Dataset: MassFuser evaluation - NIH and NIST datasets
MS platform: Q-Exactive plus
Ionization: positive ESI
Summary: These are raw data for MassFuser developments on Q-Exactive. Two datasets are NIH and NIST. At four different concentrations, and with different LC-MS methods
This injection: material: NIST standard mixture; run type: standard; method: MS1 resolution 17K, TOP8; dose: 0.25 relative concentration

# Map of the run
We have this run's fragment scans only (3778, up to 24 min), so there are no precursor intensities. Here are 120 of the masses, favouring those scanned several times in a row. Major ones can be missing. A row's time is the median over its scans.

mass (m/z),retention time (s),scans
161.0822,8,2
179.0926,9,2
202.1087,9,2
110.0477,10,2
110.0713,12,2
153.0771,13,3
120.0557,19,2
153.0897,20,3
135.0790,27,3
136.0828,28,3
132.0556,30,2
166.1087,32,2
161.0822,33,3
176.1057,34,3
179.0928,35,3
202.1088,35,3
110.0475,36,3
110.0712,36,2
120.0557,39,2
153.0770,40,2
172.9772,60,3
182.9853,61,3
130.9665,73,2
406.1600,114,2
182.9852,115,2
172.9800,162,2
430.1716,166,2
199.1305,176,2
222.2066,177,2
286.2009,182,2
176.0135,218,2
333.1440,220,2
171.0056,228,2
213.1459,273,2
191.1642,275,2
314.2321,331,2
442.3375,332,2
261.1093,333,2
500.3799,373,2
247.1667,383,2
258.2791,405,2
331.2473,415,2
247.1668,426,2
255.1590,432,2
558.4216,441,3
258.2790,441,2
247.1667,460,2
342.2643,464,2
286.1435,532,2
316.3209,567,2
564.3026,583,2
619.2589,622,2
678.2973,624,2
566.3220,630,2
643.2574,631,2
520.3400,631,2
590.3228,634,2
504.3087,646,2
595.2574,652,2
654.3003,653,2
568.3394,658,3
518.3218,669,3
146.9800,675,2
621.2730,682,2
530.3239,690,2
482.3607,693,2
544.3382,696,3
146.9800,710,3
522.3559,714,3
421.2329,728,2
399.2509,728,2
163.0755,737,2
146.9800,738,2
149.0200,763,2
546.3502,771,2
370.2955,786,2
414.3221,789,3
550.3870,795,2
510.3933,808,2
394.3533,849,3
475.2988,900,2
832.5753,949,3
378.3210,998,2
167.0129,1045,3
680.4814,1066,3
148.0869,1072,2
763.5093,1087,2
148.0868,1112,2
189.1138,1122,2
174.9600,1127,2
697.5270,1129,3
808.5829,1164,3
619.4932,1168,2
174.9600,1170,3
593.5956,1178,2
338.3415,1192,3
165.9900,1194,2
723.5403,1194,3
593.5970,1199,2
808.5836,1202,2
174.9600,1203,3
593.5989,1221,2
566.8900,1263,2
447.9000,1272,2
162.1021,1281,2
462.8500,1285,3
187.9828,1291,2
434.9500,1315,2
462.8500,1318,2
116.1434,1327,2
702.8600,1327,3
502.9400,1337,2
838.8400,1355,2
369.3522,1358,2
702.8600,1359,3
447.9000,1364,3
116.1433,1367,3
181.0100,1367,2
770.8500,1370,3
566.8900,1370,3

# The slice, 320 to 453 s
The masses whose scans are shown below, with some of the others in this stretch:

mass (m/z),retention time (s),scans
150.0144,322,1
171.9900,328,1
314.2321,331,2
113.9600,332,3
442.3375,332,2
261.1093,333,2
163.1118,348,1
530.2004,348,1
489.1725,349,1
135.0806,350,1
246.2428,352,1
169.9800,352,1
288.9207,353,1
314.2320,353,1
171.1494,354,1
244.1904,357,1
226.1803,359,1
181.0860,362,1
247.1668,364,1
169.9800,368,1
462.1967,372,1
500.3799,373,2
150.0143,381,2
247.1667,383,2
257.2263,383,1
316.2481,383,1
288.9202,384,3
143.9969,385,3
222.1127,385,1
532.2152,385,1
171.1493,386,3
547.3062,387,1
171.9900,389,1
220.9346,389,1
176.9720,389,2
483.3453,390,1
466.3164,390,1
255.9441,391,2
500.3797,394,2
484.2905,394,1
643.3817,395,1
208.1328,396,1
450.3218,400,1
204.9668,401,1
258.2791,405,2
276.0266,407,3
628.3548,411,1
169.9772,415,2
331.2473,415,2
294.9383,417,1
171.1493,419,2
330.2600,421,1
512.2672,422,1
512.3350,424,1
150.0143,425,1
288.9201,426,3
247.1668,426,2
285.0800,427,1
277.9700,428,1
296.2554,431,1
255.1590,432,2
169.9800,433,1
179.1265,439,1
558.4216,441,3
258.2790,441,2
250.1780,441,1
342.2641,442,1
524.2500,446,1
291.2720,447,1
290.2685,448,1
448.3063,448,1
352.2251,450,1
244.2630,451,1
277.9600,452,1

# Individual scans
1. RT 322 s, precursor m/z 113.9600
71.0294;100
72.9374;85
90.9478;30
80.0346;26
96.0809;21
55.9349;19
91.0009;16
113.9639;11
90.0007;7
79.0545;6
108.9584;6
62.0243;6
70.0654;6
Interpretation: Not annotated.

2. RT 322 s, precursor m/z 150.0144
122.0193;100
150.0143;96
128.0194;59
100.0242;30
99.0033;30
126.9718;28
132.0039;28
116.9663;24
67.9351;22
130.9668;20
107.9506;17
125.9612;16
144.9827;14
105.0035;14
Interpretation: Mass differences fit H2O to 132.0039, CO to 122.0193.

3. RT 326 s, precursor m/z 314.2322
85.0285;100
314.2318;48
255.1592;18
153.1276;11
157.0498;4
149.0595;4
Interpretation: Lipid CAR 10:1 (C17H32NO4, [M]+), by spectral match.
Annotated peaks: 314.2318: C17H32NO4+ (precursor); 255.1592: C14H23O4+ (C3H9N lost); 153.1276: C10H17O+ (C7H15NO3 lost); 85.0285: C4H5O2+

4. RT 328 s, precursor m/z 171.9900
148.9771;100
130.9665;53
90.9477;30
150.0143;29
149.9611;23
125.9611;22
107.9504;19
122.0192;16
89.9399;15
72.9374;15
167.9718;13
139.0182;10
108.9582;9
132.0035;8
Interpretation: Reads as inorganic or metal-containing ion.

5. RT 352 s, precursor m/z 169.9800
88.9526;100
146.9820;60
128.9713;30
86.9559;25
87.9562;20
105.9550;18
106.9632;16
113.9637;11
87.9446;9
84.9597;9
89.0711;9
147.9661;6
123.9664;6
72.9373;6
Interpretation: Reads as inorganic or metal-containing ion.

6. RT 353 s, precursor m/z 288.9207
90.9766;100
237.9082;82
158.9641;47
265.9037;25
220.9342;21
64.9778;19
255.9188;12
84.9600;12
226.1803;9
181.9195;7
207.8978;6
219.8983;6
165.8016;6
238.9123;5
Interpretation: Reads as inorganic or metal-containing ion.

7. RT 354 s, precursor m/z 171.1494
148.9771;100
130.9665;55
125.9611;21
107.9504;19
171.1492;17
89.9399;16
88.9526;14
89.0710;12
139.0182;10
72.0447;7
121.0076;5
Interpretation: Best ion formula, uncertain: C9H19N2O+. Some main peaks are unassigned, so the spectrum may be mixed.

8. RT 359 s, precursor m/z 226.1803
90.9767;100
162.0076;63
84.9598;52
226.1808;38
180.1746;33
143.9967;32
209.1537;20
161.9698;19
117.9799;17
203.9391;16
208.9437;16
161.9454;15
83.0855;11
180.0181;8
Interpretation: Composition C13H24NO2+; not identified further. A better scan would help confirm this. Some main peaks are unassigned, so the spectrum may be mixed.

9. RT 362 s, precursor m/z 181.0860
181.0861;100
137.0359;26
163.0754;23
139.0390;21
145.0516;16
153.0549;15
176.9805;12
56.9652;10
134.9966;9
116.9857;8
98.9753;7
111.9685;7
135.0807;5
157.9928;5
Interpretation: Composition C10H13O3+; not identified further.

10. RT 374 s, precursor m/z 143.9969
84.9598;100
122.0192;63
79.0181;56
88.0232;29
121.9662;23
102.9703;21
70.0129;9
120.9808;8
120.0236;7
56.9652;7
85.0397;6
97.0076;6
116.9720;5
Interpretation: No annotation.

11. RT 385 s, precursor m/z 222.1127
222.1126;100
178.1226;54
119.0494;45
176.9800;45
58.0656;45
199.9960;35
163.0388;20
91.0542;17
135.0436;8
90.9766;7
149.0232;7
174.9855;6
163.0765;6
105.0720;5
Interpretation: Best ion formula, uncertain: C12H16NO3+.
Annotated peaks: 222.1126: C12H16NO3+ (precursor); 178.1226: C11H16NO+ (CO2 lost); 163.0388: C9H7O3+ (C3H9N lost); 149.0232: C8H5O3+ (C4H11N lost); 135.0436: C8H7O2+ (C4H9NO lost); 119.0494: C8H7O+ (C4H9NO2 lost); 91.0542: C7H7+ (C5H9NO3 lost); 58.0656: C3H8N+ (C9H8O3 lost)

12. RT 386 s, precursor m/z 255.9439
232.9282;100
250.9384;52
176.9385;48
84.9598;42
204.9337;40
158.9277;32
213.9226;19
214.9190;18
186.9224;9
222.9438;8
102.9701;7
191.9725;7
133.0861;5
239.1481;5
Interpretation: Reads as inorganic or metal-containing ion.

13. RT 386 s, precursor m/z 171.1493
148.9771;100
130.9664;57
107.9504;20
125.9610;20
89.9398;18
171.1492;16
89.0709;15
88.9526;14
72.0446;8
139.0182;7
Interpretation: Best ion formula, uncertain: C9H19N2O+. Some main peaks are unassigned, so the spectrum may be mixed.

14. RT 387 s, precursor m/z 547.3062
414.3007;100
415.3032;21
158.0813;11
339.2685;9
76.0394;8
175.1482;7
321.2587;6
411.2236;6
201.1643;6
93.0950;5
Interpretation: Best ion formula, uncertain: C26H47N2O8S+.

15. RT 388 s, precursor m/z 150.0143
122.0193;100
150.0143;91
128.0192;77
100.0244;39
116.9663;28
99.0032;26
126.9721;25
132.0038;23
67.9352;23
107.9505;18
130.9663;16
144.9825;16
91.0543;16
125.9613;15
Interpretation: Mass differences fit H2O to 132.0038, CO to 122.0193.

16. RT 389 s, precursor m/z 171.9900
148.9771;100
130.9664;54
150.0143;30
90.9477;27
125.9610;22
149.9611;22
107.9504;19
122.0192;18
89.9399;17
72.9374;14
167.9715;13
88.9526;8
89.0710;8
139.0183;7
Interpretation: Reads as inorganic or metal-containing ion.

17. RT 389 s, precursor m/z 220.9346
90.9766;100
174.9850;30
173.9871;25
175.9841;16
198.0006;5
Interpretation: Reads as inorganic or metal-containing ion.

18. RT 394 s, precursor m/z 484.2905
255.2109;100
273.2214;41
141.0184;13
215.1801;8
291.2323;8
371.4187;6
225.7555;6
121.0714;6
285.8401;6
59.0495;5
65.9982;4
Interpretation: Tentatively Androsterone glucuronide, CC12CCC3C(CCC4CC(OC5OC(C(=O)O)C(O)C(O)C5O)CCC43C)C1CCC2=O or a related isomer (C25H38O8, [M+NH4]+).
Annotated peaks: 291.2323: C19H31O2+ (C6H11NO6 lost); 273.2214: C19H29O+; 255.2109: C19H27+; 215.1801: C16H23+; 141.0184: C6H5O4+; 59.0495: C3H7O+

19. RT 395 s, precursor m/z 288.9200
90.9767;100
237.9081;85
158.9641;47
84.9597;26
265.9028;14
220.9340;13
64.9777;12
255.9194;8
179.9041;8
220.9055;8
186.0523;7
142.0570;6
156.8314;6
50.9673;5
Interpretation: Reads as inorganic or metal-containing ion.

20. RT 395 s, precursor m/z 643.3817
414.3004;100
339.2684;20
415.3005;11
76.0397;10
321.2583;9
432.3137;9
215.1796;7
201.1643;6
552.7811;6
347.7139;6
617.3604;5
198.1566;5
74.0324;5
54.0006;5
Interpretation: Best ion formula, uncertain: C32H55N2O11+. This ion alone may not settle the call.
Annotated peaks: 415.3005: C30H39O+; 414.3004: C26H40NO3+; 339.2684: C24H35O+; 321.2583: C24H33+; 215.1796: C16H23+; 201.1643: C15H21+; 76.0397: C2H6NO2+

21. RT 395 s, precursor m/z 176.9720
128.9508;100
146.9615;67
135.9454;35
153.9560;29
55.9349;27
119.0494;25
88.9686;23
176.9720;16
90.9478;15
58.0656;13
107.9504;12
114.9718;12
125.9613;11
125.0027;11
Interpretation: Reads as inorganic or metal-containing ion.

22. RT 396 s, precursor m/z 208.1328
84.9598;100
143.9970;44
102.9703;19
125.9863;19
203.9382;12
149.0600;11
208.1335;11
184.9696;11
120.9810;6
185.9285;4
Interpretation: Best ion formula, uncertain: C12H18NO2+. Some main peaks are unassigned, so the spectrum may be mixed.

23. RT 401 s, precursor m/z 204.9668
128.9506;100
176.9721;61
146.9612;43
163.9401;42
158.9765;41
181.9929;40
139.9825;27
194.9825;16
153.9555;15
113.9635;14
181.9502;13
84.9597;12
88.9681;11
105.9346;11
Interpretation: Reads as inorganic or metal-containing ion.

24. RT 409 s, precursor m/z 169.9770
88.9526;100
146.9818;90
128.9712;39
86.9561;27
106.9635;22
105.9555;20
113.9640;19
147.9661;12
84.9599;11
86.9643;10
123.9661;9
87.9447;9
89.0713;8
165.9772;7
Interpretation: Reads as inorganic or metal-containing ion.

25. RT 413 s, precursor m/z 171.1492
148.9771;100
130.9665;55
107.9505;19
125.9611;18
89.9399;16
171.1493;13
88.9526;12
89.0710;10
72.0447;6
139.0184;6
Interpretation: Best ion formula, uncertain: C9H19N2O+. Some main peaks are unassigned, so the spectrum may be mixed.

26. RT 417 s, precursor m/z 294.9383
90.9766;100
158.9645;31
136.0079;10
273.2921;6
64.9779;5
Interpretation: Reads as salt cluster ion.

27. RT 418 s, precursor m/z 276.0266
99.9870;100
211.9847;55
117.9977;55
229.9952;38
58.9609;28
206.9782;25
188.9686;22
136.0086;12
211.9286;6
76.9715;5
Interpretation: Reads as inorganic or metal-containing ion.

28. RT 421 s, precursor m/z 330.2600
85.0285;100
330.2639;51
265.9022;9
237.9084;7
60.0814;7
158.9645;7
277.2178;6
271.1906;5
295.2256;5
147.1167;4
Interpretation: Unknown.

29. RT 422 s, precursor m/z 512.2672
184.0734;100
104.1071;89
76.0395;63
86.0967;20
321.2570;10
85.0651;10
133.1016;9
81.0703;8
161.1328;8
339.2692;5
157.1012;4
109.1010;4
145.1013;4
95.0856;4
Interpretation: Tentative formulas, best first: C26H42NO7S+, score 0.51; C29H38NO7+, score 0.09. Under C26H42NO7S+: fragment formulas: 339.2692 C24H35O+, 321.2570 C24H33+, 161.1328 C12H17+, 157.1012 C12H13+, 145.1013 C11H13+, 133.1016 C10H13+, 109.1010 C8H13+, 104.1071 C5H14NO+, 95.0856 C7H11+, 86.0967 C5H12N+, 85.0651 C5H9O+, 81.0703 C6H9+, 76.0395 C2H6NO2+.

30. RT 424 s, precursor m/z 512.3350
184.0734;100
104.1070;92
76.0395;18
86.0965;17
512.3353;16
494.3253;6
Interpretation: Tentatively the lipid LPC 16:0;O (C24H50NO8P, [M+H]+).
Annotated peaks: 512.3353: C24H51NO8P+ (precursor); 494.3253: C24H49NO7P+ (H2O lost); 184.0734: C5H15NO4P+; 104.1070: C5H14NO+; 86.0965: C5H12N+; 76.0395: C2H6NO2+

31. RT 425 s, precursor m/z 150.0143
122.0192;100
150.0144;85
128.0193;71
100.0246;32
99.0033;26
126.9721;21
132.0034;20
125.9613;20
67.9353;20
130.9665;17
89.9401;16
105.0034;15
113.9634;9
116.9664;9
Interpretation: Mass differences fit H2O to 132.0034, CO to 122.0192.

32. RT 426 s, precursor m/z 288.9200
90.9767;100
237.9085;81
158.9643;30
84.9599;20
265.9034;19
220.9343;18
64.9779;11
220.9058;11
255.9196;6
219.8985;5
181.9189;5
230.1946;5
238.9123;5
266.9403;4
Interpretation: Reads as inorganic or metal-containing ion.

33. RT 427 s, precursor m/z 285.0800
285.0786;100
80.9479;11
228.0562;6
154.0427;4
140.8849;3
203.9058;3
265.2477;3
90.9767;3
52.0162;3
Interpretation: Ion C16H14ClN2O+, likely [M+H]+ of C16H13ClN2O; structure open.

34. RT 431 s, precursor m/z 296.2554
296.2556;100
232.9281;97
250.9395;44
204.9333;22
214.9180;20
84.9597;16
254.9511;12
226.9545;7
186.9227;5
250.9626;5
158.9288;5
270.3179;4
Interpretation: Reads as inorganic or metal-containing ion.

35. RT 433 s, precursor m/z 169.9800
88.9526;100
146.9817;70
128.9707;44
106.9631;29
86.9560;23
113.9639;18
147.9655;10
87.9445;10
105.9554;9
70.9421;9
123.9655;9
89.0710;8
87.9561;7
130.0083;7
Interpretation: Reads as inorganic or metal-containing ion.

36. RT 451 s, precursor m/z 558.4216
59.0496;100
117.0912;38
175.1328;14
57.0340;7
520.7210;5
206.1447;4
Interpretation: PPG (9), CC(O)COC(C)COC(C)COC(C)COC(C)COC(C)COC(C)COC(C)COC(C)CO; C27H56O10, [M+NH4]+. No standard was run. Likely class: Organooxygen compounds.
Structure candidates for C27H56O10 [M+NH4]+, most likely first: PPG (9), CC(O)COC(C)COC(C)COC(C)COC(C)COC(C)COC(C)COC(C)COC(C)CO 97%; other 3%
Annotated peaks: 175.1328: C9H19O3+; 117.0912: C6H13O2+; 59.0496: C3H7O+; 57.0340: C3H5O+

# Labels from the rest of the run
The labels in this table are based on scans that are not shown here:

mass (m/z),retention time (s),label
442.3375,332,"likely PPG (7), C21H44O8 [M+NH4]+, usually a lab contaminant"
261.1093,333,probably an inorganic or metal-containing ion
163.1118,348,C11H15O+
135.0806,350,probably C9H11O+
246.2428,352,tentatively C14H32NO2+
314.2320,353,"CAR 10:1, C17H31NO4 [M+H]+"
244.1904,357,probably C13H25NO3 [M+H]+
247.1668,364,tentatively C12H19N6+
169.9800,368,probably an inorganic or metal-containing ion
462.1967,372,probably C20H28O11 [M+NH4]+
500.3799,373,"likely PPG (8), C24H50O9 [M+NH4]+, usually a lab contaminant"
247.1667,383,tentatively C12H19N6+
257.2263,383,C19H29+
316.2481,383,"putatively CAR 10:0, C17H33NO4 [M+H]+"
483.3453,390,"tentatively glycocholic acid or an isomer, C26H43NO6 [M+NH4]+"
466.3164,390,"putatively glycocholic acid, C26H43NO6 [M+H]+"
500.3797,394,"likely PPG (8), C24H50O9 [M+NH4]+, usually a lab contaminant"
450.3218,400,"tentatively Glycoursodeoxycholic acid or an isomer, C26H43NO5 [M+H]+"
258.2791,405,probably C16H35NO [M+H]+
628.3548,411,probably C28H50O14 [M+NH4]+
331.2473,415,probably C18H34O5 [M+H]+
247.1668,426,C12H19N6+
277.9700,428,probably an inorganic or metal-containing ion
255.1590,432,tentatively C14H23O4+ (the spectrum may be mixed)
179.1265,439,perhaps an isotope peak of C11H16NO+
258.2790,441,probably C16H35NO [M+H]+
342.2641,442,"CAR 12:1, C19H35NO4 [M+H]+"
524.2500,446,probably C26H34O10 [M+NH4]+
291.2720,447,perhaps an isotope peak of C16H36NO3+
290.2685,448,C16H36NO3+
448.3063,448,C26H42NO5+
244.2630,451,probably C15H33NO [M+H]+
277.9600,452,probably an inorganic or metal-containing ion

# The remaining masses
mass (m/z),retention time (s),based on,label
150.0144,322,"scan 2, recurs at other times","unlabelled (perhaps background, or a peak's tail)"
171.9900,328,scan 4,probably an inorganic or metal-containing ion
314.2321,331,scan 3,"putatively CAR 10:1, C17H32NO4 [M]+"
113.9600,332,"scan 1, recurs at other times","unlabelled (perhaps background, or a peak's tail)"
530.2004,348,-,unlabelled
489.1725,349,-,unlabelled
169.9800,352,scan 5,probably an inorganic or metal-containing ion
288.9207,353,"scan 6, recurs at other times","probably an inorganic or metal-containing ion (perhaps background, or a peak's tail)"
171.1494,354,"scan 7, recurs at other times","tentatively C9H19N2O+ (the spectrum may be mixed) (perhaps background, or a peak's tail)"
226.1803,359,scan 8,probably C13H24NO2+ (the spectrum may be mixed)
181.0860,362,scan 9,probably C10H13O3+
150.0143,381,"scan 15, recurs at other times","unlabelled (perhaps background, or a peak's tail)"
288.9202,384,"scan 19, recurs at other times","probably an inorganic or metal-containing ion (perhaps background, or a peak's tail)"
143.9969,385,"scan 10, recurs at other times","unlabelled (perhaps background, or a peak's tail)"
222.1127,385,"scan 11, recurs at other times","tentatively C12H16NO3+ (perhaps background, or a peak's tail)"
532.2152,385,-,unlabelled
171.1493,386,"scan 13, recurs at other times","tentatively C9H19N2O+ (the spectrum may be mixed) (perhaps background, or a peak's tail)"
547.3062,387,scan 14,tentatively C26H47N2O8S+
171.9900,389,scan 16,probably an inorganic or metal-containing ion
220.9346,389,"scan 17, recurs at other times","probably an inorganic or metal-containing ion (perhaps background, or a peak's tail)"
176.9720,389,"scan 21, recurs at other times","probably an inorganic or metal-containing ion (perhaps background, or a peak's tail)"
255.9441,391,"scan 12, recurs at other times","probably an inorganic or metal-containing ion (perhaps background, or a peak's tail)"
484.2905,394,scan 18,"tentatively Androsterone glucuronide or an isomer, C25H38O8 [M+NH4]+"
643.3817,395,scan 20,tentatively C32H55N2O11+
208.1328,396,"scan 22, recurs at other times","tentatively C12H18NO2+ (the spectrum may be mixed) (perhaps background, or a peak's tail)"
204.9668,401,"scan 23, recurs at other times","probably an inorganic or metal-containing ion (perhaps background, or a peak's tail)"
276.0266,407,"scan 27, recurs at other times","probably an inorganic or metal-containing ion (perhaps background, or a peak's tail)"
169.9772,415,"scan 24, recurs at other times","probably an inorganic or metal-containing ion (perhaps background, or a peak's tail)"
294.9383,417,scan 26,probably a salt cluster ion
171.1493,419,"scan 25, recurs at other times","tentatively C9H19N2O+ (the spectrum may be mixed) (perhaps background, or a peak's tail)"
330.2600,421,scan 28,unlabelled
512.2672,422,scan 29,unlabelled
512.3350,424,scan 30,"tentatively LPC 16:0;O, C24H50NO8P [M+H]+"
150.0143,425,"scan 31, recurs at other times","unlabelled (perhaps background, or a peak's tail)"
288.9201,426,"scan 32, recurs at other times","probably an inorganic or metal-containing ion (perhaps background, or a peak's tail)"
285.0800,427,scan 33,probably C16H13ClN2O [M+H]+
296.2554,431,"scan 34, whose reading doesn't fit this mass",unlabelled
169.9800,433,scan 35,probably an inorganic or metal-containing ion
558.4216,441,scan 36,"PPG (9), C27H56O10 [M+NH4]+, usually a lab contaminant"
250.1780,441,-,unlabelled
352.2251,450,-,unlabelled